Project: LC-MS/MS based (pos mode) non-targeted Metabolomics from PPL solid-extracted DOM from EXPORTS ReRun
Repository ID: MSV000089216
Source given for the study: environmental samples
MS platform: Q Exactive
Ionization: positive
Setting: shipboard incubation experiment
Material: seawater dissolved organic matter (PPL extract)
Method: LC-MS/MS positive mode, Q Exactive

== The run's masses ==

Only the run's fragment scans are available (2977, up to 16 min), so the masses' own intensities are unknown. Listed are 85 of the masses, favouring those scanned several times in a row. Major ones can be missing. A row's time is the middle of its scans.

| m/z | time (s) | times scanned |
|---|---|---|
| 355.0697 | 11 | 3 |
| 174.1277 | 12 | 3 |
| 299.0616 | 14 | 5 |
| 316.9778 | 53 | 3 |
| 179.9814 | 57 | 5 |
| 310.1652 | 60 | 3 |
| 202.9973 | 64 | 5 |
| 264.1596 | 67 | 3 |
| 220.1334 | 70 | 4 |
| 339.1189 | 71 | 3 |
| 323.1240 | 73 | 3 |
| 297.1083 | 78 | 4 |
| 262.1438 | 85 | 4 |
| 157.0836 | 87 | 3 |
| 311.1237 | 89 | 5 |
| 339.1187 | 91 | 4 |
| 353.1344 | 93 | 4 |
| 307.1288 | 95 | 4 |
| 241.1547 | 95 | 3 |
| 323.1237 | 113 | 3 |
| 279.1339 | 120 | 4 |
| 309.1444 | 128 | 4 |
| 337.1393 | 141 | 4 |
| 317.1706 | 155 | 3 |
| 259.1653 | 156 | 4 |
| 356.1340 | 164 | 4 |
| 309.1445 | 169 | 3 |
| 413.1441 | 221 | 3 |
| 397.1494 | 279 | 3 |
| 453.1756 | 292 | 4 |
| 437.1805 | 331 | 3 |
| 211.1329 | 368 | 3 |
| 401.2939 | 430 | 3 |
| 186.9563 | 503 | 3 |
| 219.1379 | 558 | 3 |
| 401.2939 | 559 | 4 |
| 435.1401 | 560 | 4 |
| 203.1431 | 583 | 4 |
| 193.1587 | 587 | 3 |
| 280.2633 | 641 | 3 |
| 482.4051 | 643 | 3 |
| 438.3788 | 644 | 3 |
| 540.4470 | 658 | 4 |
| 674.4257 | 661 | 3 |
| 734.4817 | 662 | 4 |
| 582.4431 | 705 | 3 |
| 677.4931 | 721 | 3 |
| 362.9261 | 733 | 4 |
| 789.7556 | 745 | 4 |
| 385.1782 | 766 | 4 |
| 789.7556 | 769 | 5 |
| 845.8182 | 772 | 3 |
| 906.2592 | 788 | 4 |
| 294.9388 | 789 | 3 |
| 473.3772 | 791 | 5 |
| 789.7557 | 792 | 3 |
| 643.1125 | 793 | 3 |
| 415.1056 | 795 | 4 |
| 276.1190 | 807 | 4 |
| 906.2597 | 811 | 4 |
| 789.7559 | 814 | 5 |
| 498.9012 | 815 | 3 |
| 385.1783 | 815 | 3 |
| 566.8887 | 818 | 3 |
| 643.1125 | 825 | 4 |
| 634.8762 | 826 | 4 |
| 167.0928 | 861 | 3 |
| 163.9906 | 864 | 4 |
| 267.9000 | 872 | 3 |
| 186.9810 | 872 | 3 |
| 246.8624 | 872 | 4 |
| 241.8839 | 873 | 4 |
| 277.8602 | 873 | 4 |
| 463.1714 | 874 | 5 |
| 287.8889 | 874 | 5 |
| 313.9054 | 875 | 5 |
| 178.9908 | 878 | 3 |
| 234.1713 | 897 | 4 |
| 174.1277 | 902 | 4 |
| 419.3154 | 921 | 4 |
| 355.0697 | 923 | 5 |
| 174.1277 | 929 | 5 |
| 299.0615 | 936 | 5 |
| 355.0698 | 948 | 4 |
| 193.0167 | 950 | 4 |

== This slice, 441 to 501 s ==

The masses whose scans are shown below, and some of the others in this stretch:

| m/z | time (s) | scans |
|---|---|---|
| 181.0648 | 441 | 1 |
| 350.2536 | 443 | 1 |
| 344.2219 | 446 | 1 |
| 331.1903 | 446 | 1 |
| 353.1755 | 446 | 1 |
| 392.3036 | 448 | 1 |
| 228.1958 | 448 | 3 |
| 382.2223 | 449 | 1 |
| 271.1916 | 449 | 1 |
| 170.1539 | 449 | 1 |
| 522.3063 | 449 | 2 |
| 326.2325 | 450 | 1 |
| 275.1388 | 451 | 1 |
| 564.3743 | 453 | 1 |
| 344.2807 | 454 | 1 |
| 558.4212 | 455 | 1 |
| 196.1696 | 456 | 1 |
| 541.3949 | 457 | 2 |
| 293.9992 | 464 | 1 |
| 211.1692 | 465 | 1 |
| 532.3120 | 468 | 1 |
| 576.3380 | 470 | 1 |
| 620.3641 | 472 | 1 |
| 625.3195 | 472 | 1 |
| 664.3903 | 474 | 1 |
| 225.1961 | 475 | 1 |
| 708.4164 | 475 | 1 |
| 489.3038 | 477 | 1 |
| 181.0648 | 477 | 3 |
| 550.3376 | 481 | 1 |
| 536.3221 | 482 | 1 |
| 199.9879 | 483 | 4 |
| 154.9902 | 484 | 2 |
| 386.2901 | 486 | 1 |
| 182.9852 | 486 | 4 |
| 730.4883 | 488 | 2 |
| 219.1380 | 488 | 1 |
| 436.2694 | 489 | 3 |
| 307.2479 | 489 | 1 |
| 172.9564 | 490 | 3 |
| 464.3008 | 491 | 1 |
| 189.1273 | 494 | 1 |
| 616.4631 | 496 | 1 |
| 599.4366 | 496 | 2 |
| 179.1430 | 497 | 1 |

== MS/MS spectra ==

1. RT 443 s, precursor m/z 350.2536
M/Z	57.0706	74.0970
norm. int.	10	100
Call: Ion formula probably C17H36NO6+.
Peak formulas, by exact mass: 57.0706 C4H9+ | 74.0970 C4H12N+

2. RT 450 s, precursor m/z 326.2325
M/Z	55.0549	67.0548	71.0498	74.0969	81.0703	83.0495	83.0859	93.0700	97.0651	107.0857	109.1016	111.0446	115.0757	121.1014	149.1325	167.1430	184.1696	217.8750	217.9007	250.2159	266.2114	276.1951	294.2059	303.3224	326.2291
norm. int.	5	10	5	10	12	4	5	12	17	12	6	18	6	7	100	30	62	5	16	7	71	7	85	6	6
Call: Ion formula C18H32NO4+; adduct and structure open.
Peak formulas, by exact mass: 55.0549 C4H7+ | 67.0548 C5H7+ | 71.0498 C4H7O+ | 74.0969 C4H12N+ | 81.0703 C6H9+ | 83.0495 C5H7O+ | 83.0859 C6H11+ | 93.0700 C7H9+ | 97.0651 C6H9O+ | 107.0857 C8H11+ | 109.1016 C8H13+ | 111.0446 C6H7O2+ | 115.0757 C6H11O2+ | 121.1014 C9H13+ | 149.1325 C11H17+ | 167.1430 C11H19O+ | 184.1696 C11H22NO+ | 266.2114 C16H28NO2+ loss of C2H4O2

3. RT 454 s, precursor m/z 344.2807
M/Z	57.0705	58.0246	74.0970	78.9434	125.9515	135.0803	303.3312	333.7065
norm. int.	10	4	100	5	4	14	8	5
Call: Low-mass fragments fit 135.0803 C9H11O+, 74.0970 C4H12N+.

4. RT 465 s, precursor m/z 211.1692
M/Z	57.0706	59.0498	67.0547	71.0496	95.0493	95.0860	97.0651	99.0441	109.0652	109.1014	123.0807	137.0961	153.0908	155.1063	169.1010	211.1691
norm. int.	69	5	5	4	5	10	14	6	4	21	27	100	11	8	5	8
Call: Likely formula C13H22O2 ([M+H]+, ion C13H23O2+).
Peak formulas, by exact mass: 57.0706 C4H9+ | 59.0498 C3H7O+ | 67.0547 C5H7+ | 71.0496 C4H7O+ | 95.0493 C6H7O+ | 95.0860 C7H11+ | 97.0651 C6H9O+ | 99.0441 C5H7O2+ | 109.0652 C7H9O+ | 109.1014 C8H13+ | 123.0807 C8H11O+ loss of C5H12O | 137.0961 C9H13O+ loss of C4H10O | 153.0908 C9H13O2+ loss of C4H10 | 155.1063 C9H15O2+ loss of C4H8 | 211.1691 C13H23O2+ (precursor)

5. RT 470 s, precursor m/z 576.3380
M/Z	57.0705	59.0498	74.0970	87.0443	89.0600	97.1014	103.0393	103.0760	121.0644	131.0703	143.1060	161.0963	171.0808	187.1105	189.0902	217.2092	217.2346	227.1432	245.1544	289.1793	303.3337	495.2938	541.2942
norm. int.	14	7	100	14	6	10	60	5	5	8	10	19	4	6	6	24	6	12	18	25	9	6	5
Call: Ion formula C28H50NO11+; adduct and structure open.
Peak formulas, by exact mass: 57.0705 C4H9+ | 59.0498 C3H7O+ | 87.0443 C4H7O2+ | 89.0600 C4H9O2+ | 97.1014 C7H13+ | 103.0393 C4H7O3+ | 103.0760 C5H11O2+ | 121.0644 C8H9O+ | 131.0703 C6H11O3+ | 143.1060 C8H15O2+ | 161.0963 C11H13O+ | 171.0808 C12H11O+ | 227.1432 C16H19O+ | 245.1544 C16H21O2+

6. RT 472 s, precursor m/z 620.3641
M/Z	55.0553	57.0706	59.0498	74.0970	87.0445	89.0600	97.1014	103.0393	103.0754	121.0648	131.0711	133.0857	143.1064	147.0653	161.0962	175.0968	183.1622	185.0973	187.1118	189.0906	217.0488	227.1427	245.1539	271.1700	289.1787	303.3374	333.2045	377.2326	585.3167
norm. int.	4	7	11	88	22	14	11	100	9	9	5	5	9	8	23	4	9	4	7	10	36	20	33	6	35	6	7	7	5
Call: Ion formula C30H54NO12+; adduct and structure open. Likely class: Benzene and substituted derivatives.
Peak formulas, by exact mass: 55.0553 C4H7+ | 57.0706 C4H9+ | 59.0498 C3H7O+ | 87.0445 C4H7O2+ | 89.0600 C4H9O2+ | 97.1014 C7H13+ | 103.0393 C4H7O3+ | 103.0754 C5H11O2+ | 121.0648 C8H9O+ | 131.0711 C6H11O3+ | 133.0857 C6H13O3+ | 143.1064 C8H15O2+ | 147.0653 C6H11O4+ | 161.0962 C11H13O+ | 175.0968 C8H15O4+ | 185.0973 C13H13O+ | 187.1118 C13H15O+ | 189.0906 C12H13O2+ | 227.1427 C16H19O+ | 245.1539 C16H21O2+ | 271.1700 C18H23O2+

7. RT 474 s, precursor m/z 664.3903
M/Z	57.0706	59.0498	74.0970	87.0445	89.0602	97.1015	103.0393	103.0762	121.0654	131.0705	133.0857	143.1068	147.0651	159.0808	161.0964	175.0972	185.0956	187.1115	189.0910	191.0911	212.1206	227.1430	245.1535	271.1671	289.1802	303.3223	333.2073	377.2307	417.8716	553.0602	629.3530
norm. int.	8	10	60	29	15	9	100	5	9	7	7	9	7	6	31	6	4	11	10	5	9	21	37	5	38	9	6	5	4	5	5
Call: Ion formula C32H58NO13+; adduct and structure open.
Peak formulas, by exact mass: 57.0706 C4H9+ | 59.0498 C3H7O+ | 87.0445 C4H7O2+ | 89.0602 C4H9O2+ | 97.1015 C7H13+ | 103.0393 C4H7O3+ | 103.0762 C5H11O2+ | 121.0654 C8H9O+ | 131.0705 C6H11O3+ | 133.0857 C6H13O3+ | 143.1068 C8H15O2+ | 147.0651 C6H11O4+ | 159.0808 C11H11O+ | 161.0964 C11H13O+ | 175.0972 C8H15O4+ | 185.0956 C13H13O+ | 187.1115 C13H15O+ | 189.0910 C12H13O2+ | 191.0911 C8H15O5+ | 227.1430 C16H19O+ | 245.1535 C16H21O2+ | 289.1802 C18H25O3+ | 333.2073 C20H29O4+ | 629.3530 C32H53O12+ loss of H2O + NH3

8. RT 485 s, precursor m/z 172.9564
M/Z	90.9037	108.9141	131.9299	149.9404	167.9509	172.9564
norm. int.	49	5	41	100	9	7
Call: Reads as inorganic or metal-containing ion.

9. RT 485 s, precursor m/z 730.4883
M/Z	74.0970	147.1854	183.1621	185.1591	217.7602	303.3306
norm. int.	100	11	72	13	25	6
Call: Low-mass fragments fit 74.0970 C4H12N+. Ranked ion formulas (unconfirmed): C42H68NO9+, score 0.38.

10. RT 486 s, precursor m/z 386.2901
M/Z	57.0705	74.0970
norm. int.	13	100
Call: Ion formula C21H40NO5+; adduct and structure open.
Peak formulas, by exact mass: 57.0705 C4H9+ | 74.0970 C4H12N+

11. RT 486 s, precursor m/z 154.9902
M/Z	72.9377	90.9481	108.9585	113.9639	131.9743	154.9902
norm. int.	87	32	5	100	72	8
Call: Reads as inorganic or metal-containing ion.

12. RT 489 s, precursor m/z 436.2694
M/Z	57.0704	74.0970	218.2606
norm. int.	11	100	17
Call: Ion formula probably C24H38NO6+. Another ion of the same compound would help confirm this.
Peak formulas, by exact mass: 57.0704 C4H9+ | 74.0970 C4H12N+

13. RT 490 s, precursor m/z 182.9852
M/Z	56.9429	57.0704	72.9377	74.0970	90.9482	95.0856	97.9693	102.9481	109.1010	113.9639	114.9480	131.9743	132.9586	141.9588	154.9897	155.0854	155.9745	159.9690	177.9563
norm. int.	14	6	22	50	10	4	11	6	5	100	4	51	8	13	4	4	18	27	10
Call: Reads as inorganic or metal-containing ion.

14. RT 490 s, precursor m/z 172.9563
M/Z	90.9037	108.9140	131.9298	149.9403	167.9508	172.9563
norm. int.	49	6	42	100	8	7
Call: Reads as inorganic or metal-containing ion.

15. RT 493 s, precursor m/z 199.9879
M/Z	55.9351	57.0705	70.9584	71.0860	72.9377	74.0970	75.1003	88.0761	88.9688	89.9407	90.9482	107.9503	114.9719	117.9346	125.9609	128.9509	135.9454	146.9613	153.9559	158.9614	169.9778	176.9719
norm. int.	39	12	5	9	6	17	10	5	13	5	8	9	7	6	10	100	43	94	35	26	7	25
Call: Reads as inorganic or metal-containing ion.

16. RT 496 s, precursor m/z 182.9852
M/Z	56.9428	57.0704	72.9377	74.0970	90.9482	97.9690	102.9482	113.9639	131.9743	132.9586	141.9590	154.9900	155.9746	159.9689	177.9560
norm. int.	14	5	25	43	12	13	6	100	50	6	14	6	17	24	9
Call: Reads as inorganic or metal-containing ion.

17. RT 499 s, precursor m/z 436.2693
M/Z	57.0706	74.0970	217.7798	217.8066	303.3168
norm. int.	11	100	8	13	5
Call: Low-mass fragments fit 74.0970 C4H12N+. Ranked ion formulas (unconfirmed): C24H38NO6+, score 0.09.

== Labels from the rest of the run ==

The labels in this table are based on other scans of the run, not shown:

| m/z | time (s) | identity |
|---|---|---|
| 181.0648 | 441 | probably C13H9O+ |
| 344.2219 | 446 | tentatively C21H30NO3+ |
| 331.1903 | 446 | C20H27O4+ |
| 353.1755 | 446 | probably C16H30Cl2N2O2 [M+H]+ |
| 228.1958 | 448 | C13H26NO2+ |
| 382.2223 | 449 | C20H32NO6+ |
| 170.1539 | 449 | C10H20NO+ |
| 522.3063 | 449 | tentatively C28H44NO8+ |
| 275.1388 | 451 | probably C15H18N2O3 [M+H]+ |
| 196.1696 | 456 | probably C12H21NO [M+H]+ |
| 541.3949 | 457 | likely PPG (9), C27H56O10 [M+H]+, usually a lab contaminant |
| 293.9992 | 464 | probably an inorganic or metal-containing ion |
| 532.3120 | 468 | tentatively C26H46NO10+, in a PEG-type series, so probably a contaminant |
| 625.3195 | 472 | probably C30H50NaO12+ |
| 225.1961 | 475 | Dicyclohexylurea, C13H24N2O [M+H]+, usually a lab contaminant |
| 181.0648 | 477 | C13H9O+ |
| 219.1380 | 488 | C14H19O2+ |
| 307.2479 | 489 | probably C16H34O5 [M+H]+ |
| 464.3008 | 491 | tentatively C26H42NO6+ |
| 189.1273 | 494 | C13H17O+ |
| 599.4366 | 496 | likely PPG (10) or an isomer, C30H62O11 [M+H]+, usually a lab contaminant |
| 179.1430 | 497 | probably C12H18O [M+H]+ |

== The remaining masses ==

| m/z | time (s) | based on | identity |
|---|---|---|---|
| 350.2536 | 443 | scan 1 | tentatively C17H36NO6+ |
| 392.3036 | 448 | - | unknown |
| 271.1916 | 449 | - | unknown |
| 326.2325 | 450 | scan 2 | C18H32NO4+ |
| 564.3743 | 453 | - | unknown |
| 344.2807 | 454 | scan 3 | unknown |
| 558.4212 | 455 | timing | probably [M+NH4]+ of the molecule that gives 541.3949 (likely PPG (9)), usually a lab contaminant |
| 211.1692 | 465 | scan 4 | probably C13H22O2 [M+H]+ |
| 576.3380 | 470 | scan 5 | C28H50NO11+, in a PEG-type series, so probably a contaminant |
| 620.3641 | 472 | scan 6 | C30H54NO12+, in a PEG-type series, so probably a contaminant |
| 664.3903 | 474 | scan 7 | C32H58NO13+, in a PEG-type series, so probably a contaminant |
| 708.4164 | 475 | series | likely an ethoxylated polymer, one of a series 44.026 Da apart in neutral mass |
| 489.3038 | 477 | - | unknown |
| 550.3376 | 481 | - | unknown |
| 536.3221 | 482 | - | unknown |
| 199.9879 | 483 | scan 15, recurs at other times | probably an inorganic or metal-containing ion (perhaps background, or a peak's tail) |
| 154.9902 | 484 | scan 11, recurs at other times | probably an inorganic or metal-containing ion (perhaps background, or a peak's tail) |
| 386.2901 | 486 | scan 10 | C21H40NO5+ |
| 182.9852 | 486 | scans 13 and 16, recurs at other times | probably an inorganic or metal-containing ion (perhaps background, or a peak's tail) |
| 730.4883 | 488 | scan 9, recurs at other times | unknown (perhaps background, or a peak's tail) |
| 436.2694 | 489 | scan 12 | tentatively C24H38NO6+ |
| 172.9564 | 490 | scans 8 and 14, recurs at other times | probably an inorganic or metal-containing ion (perhaps background, or a peak's tail) |
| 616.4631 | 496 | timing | probably [M+NH4]+ of the molecule that gives 599.4366 (likely PPG (10) or an isomer), usually a lab contaminant |

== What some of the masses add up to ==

- At 457 s, 2 masses probably come from one molecule, likely PPG (9) (C27H56O10), usually a lab contaminant: 541.3949 [M+H]+ and 558.4212 [M+NH4]+.
- At 496 s, 2 masses probably come from one molecule, likely PPG (10) or an isomer (C30H62O11), usually a lab contaminant: 599.4366 [M+H]+ and 616.4631 [M+NH4]+.